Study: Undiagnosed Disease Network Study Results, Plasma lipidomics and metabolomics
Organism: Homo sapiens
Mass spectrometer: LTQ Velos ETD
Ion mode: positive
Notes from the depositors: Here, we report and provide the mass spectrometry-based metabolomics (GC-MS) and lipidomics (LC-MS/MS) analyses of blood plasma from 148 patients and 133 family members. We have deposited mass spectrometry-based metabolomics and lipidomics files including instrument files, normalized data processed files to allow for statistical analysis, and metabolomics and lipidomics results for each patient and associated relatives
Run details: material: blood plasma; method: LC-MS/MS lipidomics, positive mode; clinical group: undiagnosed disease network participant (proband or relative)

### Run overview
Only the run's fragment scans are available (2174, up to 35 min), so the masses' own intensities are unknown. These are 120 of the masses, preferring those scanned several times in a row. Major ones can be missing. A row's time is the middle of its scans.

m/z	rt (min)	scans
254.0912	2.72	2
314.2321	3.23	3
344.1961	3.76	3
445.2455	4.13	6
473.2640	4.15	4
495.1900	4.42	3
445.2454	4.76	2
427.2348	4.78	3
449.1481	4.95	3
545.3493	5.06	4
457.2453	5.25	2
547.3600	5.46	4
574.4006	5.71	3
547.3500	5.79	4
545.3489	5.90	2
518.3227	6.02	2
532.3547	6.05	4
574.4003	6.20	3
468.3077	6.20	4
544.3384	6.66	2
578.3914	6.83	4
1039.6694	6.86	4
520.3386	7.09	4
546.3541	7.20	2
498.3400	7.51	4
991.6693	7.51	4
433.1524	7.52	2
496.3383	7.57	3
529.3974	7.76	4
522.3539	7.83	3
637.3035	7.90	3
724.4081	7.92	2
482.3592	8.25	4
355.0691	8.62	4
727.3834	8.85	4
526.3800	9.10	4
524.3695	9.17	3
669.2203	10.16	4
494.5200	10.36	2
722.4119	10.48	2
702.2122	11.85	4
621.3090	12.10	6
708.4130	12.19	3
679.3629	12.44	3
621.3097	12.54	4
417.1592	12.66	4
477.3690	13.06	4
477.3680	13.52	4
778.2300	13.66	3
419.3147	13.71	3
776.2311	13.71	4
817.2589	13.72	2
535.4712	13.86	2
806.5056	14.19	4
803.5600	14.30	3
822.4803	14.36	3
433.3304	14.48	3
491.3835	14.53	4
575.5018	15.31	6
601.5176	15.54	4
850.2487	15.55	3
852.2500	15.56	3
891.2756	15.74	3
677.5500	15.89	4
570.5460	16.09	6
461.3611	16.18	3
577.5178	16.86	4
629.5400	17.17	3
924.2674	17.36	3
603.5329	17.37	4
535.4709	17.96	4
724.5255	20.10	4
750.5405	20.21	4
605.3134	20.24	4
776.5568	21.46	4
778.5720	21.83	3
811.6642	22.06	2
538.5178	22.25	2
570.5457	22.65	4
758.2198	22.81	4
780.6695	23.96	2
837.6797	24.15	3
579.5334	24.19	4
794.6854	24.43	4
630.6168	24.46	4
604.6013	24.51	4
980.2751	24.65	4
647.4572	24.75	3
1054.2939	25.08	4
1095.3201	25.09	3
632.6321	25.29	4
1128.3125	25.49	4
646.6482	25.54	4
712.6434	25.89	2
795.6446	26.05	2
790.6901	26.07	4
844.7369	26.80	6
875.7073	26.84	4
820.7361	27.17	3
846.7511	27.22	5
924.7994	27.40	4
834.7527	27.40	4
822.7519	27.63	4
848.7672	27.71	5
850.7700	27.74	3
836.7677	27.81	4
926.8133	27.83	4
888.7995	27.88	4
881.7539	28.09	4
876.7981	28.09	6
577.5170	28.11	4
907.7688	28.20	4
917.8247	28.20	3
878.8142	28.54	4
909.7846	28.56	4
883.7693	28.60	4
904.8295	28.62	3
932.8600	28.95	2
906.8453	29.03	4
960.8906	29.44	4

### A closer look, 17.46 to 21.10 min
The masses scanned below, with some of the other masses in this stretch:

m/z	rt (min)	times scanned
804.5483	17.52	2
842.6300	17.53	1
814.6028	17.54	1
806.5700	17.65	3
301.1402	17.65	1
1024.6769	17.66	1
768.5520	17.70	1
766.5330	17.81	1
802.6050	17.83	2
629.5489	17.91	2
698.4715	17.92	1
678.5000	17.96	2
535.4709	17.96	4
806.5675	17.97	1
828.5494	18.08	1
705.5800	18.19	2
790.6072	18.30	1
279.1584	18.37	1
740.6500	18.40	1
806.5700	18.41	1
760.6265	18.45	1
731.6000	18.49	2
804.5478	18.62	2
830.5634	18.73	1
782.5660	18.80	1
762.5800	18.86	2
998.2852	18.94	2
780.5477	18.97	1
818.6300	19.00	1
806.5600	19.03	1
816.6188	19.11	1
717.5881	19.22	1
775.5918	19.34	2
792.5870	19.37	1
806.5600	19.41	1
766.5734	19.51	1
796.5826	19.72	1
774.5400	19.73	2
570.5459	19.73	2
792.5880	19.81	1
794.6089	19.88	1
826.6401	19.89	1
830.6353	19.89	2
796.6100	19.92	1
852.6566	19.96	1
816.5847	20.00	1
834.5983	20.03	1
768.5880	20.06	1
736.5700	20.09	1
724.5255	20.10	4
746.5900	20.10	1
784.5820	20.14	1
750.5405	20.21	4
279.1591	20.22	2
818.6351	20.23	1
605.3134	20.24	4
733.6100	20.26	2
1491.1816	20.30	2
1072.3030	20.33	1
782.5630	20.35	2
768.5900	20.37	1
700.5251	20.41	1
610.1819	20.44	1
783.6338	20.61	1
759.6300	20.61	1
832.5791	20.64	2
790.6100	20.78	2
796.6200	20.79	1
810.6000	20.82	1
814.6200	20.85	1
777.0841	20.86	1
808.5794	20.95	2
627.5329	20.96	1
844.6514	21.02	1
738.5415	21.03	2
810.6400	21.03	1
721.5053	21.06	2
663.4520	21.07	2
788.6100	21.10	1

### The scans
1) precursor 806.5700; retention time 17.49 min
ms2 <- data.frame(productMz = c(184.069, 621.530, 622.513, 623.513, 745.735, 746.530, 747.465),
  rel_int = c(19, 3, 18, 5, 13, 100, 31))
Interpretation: Tentative composition C46H81NO8P+. A better scan would help confirm this.

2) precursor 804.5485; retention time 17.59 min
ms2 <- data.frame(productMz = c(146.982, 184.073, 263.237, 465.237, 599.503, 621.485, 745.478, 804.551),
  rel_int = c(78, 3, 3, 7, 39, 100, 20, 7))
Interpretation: Ion C44H80NNaO8P+, likely [M+Na]+ of C44H80NO8P; structure open.
Peak assignments: 804.551 C44H80NNaO8P+ (precursor) | 745.478 C41H71NaO8P+ loss of C3H9N | 599.503 C39H67O4+ | 465.237 C23H39NaO6P+ | 146.982 C2H5NaO4P+

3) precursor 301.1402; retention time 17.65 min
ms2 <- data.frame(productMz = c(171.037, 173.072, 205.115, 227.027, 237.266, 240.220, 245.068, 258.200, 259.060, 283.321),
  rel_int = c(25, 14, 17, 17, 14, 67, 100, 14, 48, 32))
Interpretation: Composition C16H22NaO4+; not identified further. This ion alone may not settle the call.

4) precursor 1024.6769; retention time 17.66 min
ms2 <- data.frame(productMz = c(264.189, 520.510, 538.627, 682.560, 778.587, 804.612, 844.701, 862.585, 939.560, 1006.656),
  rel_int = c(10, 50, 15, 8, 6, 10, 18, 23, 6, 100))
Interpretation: Tentative composition C52H98NO18+.

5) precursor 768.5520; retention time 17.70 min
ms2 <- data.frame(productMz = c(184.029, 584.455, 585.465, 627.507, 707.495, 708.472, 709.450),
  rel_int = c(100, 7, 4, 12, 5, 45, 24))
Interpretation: Tentative composition C43H79NO8P+. A better scan would help confirm this.

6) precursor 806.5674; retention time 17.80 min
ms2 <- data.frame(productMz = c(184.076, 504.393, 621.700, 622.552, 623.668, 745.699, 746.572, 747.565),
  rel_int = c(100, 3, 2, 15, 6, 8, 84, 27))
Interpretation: Ion C46H81NO8P+, likely [M+H]+ of C46H80NO8P; structure open.
Peak assignments: 747.565 C45H80O6P+ loss of CHNO2 | 184.076 C12H10NO+

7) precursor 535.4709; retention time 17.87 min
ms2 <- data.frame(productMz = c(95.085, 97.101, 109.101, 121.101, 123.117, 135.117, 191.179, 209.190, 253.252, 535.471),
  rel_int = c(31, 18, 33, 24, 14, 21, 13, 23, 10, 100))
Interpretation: Composition C34H63O4+; not identified further. Likely class: Glycerolipids.
Peak assignments: 535.471 C34H63O4+ (precursor) | 253.252 C17H33O+ | 209.190 C14H25O+ | 191.179 C14H23+ | 135.117 C10H15+ | 123.117 C9H15+ | 121.101 C9H13+ | 109.101 C8H13+ | 97.101 C7H13+ | 95.085 C7H11+

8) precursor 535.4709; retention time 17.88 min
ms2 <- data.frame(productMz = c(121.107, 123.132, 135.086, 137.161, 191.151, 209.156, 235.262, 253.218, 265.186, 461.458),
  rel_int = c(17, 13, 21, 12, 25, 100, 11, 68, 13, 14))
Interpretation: Tentative composition C34H63O4+. A better scan would help confirm this.

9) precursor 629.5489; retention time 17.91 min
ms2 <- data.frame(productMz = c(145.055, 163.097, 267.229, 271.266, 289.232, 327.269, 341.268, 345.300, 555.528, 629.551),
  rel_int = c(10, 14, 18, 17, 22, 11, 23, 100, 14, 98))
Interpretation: Tentative composition C41H73O4+.
Peak assignments: 629.551 C41H73O4+ (precursor) | 345.300 C20H41O4+ | 341.268 C20H37O4+ | 163.097 C7H15O4+

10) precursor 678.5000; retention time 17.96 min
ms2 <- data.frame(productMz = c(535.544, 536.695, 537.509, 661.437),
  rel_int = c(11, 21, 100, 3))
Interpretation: Reads as inorganic or metal-containing ion.

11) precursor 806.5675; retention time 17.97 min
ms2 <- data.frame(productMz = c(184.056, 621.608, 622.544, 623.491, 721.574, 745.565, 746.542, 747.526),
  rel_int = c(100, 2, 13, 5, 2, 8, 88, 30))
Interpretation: Tentative composition C46H81NO8P+. A better scan would help confirm this.

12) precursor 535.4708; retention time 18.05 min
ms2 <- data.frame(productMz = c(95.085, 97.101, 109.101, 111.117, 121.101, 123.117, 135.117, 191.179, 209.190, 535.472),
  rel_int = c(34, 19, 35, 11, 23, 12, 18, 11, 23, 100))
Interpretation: Composition C34H63O4+; not identified further.
Peak assignments: 535.472 C34H63O4+ (precursor) | 209.190 C14H25O+ | 191.179 C14H23+ | 135.117 C10H15+ | 123.117 C9H15+ | 121.101 C9H13+ | 111.117 C8H15+ | 109.101 C8H13+ | 97.101 C7H13+ | 95.085 C7H11+

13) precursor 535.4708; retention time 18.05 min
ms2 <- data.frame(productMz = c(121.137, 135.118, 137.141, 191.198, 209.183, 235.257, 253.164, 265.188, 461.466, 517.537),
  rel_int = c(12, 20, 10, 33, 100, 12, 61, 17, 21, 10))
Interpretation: Tentative composition C34H63O4+. A better scan would help confirm this.

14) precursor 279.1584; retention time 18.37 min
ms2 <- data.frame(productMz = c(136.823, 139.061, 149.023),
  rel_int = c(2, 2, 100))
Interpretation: Ion C16H23O4+, likely [M+H]+ of C16H22O4; structure open. Likely class: Benzene and substituted derivatives.
Peak assignments: 149.023 C8H5O3+
Structure candidates for C16H22O4 [M+H]+, most likely first: Dibutyl phthalate, CCCCOC(=O)c1ccccc1C(=O)OCCCC 29% | Diisobutyl phthalate, CC(C)COC(=O)c1ccccc1C(=O)OCC(C)C 8% | Octyl hydrogen phthalate, CCCCCCCCOC(=O)c1ccccc1C(=O)O 6% | not listed 57%

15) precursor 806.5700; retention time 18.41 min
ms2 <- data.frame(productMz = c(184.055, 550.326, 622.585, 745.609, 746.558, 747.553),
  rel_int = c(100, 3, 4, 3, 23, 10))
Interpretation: Tentative composition C46H81NO8P+. A better scan would help confirm this. Some main peaks are unassigned, so the spectrum may be mixed.

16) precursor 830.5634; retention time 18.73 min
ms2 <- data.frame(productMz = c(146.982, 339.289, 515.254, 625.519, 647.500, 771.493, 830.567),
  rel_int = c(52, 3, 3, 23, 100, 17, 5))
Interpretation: Ion C46H82NNaO8P+, likely [M+Na]+ of C46H82NO8P; structure open.
Peak assignments: 830.567 C46H82NNaO8P+ (precursor) | 771.493 C43H73NaO8P+ loss of C3H9N | 625.519 C41H69O4+ | 146.982 C2H5NaO4P+

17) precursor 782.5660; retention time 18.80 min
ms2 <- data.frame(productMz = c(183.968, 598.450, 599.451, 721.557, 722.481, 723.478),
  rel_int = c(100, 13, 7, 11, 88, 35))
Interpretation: A weak lead: PC 34:1, C42H82NO8P, [M+Na]+.

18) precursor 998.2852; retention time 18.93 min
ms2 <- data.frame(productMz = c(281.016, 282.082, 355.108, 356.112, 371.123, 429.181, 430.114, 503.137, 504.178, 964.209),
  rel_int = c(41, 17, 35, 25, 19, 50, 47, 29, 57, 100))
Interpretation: Reads as siloxane background ion. A better scan would help confirm this.

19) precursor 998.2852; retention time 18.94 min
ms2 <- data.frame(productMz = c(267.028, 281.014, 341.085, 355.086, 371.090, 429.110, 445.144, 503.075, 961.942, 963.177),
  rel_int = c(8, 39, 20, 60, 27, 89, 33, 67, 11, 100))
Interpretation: Reads as siloxane background ion. A better scan would help confirm this.

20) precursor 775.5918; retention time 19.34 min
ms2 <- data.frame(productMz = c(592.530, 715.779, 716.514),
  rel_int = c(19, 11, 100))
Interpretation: Tentative composition C42H84N2O8P+. A better scan would help confirm this.

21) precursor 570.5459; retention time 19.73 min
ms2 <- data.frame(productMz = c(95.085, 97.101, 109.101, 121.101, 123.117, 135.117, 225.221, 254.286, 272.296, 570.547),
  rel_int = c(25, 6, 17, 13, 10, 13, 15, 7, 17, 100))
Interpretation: Tentative composition C35H72NO4+. A better scan would help confirm this.
Peak assignments: 570.547 C35H72NO4+ (precursor) | 225.221 C15H29O+ | 135.117 C10H15+ | 123.117 C9H15+ | 121.101 C9H13+ | 109.101 C8H13+ | 97.101 C7H13+ | 95.085 C7H11+

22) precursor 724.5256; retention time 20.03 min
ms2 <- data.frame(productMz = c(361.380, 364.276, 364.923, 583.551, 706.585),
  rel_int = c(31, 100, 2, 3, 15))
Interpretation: Composition C41H75NO7P+; not identified further. A better scan would help confirm this.

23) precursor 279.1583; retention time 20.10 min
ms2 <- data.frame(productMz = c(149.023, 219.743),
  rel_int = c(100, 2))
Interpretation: Ion C16H23O4+, likely [M+H]+ of C16H22O4; structure open.
Peak assignments: 149.023 C8H5O3+
Structure candidates for C16H22O4 [M+H]+, most likely first: Dibutyl phthalate, CCCCOC(=O)c1ccccc1C(=O)OCCCC 27% | Diisobutyl phthalate, CC(C)COC(=O)c1ccccc1C(=O)OCC(C)C 8% | Octyl hydrogen phthalate, CCCCCCCCOC(=O)c1ccccc1C(=O)O 7% | not listed 58%

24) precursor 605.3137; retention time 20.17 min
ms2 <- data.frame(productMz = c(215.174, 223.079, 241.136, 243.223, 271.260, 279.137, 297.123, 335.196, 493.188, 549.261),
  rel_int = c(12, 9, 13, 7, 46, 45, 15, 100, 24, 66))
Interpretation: Composition C33H51O6P2+; not identified further. A better scan would help confirm this.

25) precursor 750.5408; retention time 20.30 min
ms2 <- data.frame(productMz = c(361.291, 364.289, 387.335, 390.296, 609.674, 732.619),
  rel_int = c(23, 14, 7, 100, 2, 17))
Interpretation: Composition C43H77NO7P+; not identified further. A better scan would help confirm this.

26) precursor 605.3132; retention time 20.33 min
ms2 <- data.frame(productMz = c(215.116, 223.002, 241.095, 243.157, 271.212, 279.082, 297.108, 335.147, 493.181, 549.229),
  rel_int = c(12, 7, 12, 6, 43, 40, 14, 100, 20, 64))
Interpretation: Composition C33H51O6P2+; not identified further. A better scan would help confirm this. Some main peaks are unassigned, so the spectrum may be mixed.

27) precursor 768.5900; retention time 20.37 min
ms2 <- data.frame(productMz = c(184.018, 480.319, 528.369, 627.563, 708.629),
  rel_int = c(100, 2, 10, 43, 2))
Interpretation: Tentative composition C44H83NO7P+. A better scan would help confirm this. Some main peaks are unassigned, so the spectrum may be mixed.

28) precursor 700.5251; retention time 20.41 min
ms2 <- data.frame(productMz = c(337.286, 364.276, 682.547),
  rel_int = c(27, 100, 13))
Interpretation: A weak lead: PE 34:1, C39H76NO8P, [M+H-H2O]+.
Peak assignments: 337.286 C18H42O3P+

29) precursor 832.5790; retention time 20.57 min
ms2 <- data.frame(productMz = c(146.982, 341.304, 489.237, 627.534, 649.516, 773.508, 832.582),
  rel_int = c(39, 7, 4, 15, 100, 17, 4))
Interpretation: A weak lead: PC 38:4, C46H84NO8P, [M+Na]+.
Peak assignments: 832.582 C46H84NNaO8P+ (precursor) | 773.508 C43H75NaO8P+ loss of C3H9N | 341.304 C21H41O3+ | 146.982 C2H5NaO4P+

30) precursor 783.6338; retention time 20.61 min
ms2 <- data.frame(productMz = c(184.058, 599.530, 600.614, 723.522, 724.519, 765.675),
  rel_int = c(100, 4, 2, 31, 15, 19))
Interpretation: Tentative composition C45H88N2O6P+. A better scan would help confirm this. Some main peaks are unassigned, so the spectrum may be mixed.

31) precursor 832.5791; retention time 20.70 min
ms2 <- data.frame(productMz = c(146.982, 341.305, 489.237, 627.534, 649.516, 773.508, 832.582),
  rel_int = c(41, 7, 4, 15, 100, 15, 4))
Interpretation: A weak lead: PC 38:4, C46H84NO8P, [M+Na]+.
Peak assignments: 832.582 C46H84NNaO8P+ (precursor) | 773.508 C43H75NaO8P+ loss of C3H9N | 627.534 C41H71O4+ | 489.237 C25H39NaO6P+ | 341.305 C21H41O3+ | 146.982 C2H5NaO4P+

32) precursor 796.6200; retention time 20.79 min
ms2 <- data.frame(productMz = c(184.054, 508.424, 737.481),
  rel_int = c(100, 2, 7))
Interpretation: Tentative composition C46H87NO7P+. A better scan would help confirm this.

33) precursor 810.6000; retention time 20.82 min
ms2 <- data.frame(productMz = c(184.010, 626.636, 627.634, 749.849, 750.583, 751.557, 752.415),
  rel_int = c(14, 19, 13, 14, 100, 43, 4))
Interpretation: Tentative composition C46H85NO8P+. A better scan would help confirm this.

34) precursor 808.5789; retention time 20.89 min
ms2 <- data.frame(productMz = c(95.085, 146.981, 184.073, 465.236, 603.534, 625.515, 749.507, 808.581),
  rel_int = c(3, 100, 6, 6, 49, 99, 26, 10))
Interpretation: Ion C44H84NNaO8P+, likely [M+Na]+ of C44H84NO8P; structure open. Likely class: Glycerophospholipids.
Peak assignments: 808.581 C44H84NNaO8P+ (precursor) | 749.507 C41H75NaO8P+ loss of C3H9N | 465.236 C23H39NaO6P+ | 146.981 C2H5NaO4P+

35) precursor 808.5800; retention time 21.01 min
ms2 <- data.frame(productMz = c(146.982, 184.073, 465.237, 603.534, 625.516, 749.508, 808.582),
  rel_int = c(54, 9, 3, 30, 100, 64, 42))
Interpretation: Tentative composition C44H84NNaO8P+. Likely class: Glycerophospholipids.
Peak assignments: 808.582 C44H84NNaO8P+ (precursor) | 749.508 C41H75NaO8P+ loss of C3H9N | 603.534 C39H71O4+ | 146.982 C2H5NaO4P+

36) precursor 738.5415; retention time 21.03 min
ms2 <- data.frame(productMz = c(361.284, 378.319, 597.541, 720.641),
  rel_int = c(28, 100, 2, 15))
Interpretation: Composition C42H77NO7P+; not identified further. A better scan would help confirm this.

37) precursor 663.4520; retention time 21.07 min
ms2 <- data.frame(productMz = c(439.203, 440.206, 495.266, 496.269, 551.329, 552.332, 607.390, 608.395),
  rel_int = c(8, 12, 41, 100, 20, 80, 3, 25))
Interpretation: [M+H]+ of C42H63O4P, probably Tris(2,4-di-tert-butylphenyl)phosphate, CC(C)(C)c1ccc(OP(=O)(Oc2ccc(C(C)(C)C)cc2C(C)(C)C)Oc2ccc(C(C)(C)C)cc2C(C)(C)C)c(C(C)(C)C)c1.

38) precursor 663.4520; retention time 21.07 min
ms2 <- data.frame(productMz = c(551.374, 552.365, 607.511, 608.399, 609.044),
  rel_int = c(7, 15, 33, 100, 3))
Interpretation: [M+H]+ of C42H63O4P, probably Tris(2,4-di-tert-butylphenyl)phosphate, CC(C)(C)c1ccc(OP(=O)(Oc2ccc(C(C)(C)C)cc2C(C)(C)C)Oc2ccc(C(C)(C)C)cc2C(C)(C)C)c(C(C)(C)C)c1. A better scan would help confirm this.
Peak assignments: 608.399 C38H57O4P+•
Structure candidates for C42H63O4P [M+H]+, most likely first: Tris(2,4-di-tert-butylphenyl)phosphate, CC(C)(C)c1ccc(OP(=O)(Oc2ccc(C(C)(C)C)cc2C(C)(C)C)Oc2ccc(C(C)(C)C)cc2C(C)(C)C)c(C(C)(C)C)c1 78% | not listed 22%

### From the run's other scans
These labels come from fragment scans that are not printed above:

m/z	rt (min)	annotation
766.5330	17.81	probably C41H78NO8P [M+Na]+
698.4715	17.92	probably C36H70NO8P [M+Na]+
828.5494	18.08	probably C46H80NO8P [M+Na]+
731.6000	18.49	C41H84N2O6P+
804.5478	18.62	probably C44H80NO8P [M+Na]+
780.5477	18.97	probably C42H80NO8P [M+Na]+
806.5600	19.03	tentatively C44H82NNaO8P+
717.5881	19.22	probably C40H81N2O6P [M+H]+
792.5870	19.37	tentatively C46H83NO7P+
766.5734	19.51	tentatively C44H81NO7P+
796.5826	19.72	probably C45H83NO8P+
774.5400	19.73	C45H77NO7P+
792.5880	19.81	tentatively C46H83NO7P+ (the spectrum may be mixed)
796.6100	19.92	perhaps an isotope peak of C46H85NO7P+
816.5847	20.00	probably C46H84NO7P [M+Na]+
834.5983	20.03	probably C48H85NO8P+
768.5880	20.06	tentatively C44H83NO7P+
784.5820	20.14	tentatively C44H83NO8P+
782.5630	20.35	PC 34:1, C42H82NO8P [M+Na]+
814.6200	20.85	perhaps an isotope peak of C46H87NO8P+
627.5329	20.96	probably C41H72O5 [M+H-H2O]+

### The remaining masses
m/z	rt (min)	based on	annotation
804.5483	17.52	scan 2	probably C44H80NO8P [M+Na]+
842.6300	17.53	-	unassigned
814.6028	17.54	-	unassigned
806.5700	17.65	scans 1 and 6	probably C46H80NO8P [M+H]+
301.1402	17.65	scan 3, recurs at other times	probably C16H22NaO4+ (perhaps background, or a peak's tail)
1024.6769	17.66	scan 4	tentatively C52H98NO18+
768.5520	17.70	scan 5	tentatively C43H79NO8P+
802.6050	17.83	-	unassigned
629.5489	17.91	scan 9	tentatively C41H73O4+
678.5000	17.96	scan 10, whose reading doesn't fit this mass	unassigned
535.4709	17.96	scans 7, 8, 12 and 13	C34H63O4+
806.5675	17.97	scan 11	tentatively C46H81NO8P+
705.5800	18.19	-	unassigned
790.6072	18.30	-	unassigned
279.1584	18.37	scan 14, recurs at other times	probably C16H22O4 [M+H]+ (perhaps background, or a peak's tail)
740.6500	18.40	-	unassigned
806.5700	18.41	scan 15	tentatively C46H81NO8P+ (the spectrum may be mixed)
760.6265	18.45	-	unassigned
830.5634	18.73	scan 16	probably C46H82NO8P [M+Na]+
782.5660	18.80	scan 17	tentatively PC 34:1, C42H82NO8P [M+Na]+
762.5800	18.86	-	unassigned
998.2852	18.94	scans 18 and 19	probably a siloxane background ion
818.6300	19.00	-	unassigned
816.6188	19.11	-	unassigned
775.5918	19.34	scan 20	tentatively C42H84N2O8P+
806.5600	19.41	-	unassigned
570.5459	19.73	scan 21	tentatively C35H72NO4+
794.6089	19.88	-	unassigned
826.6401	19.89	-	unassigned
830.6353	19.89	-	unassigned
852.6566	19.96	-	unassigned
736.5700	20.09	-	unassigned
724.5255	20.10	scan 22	probably C41H75NO7P+
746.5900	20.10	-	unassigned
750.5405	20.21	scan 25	probably C43H77NO7P+
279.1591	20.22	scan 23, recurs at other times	probably C16H22O4 [M+H]+ (perhaps background, or a peak's tail)
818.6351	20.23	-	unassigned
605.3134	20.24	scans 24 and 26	probably C33H51O6P2+
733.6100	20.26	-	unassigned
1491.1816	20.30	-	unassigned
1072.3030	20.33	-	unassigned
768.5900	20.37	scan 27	tentatively C44H83NO7P+ (the spectrum may be mixed)
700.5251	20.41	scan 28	tentatively PE 34:1, C39H76NO8P [M+H-H2O]+
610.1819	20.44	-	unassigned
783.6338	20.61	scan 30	tentatively C45H88N2O6P+ (the spectrum may be mixed)
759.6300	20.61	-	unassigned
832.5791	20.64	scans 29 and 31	tentatively PC 38:4, C46H84NO8P [M+Na]+
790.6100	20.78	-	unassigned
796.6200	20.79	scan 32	tentatively C46H87NO7P+
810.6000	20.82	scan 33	tentatively C46H85NO8P+
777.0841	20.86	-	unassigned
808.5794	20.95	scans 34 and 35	probably C44H84NO8P [M+Na]+
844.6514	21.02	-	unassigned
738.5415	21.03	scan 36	probably C42H77NO7P+
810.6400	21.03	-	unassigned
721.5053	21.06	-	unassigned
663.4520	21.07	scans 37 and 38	likely Tris(2,4-di-tert-butylphenyl)phosphate, C42H63O4P [M+H]+, usually a lab contaminant
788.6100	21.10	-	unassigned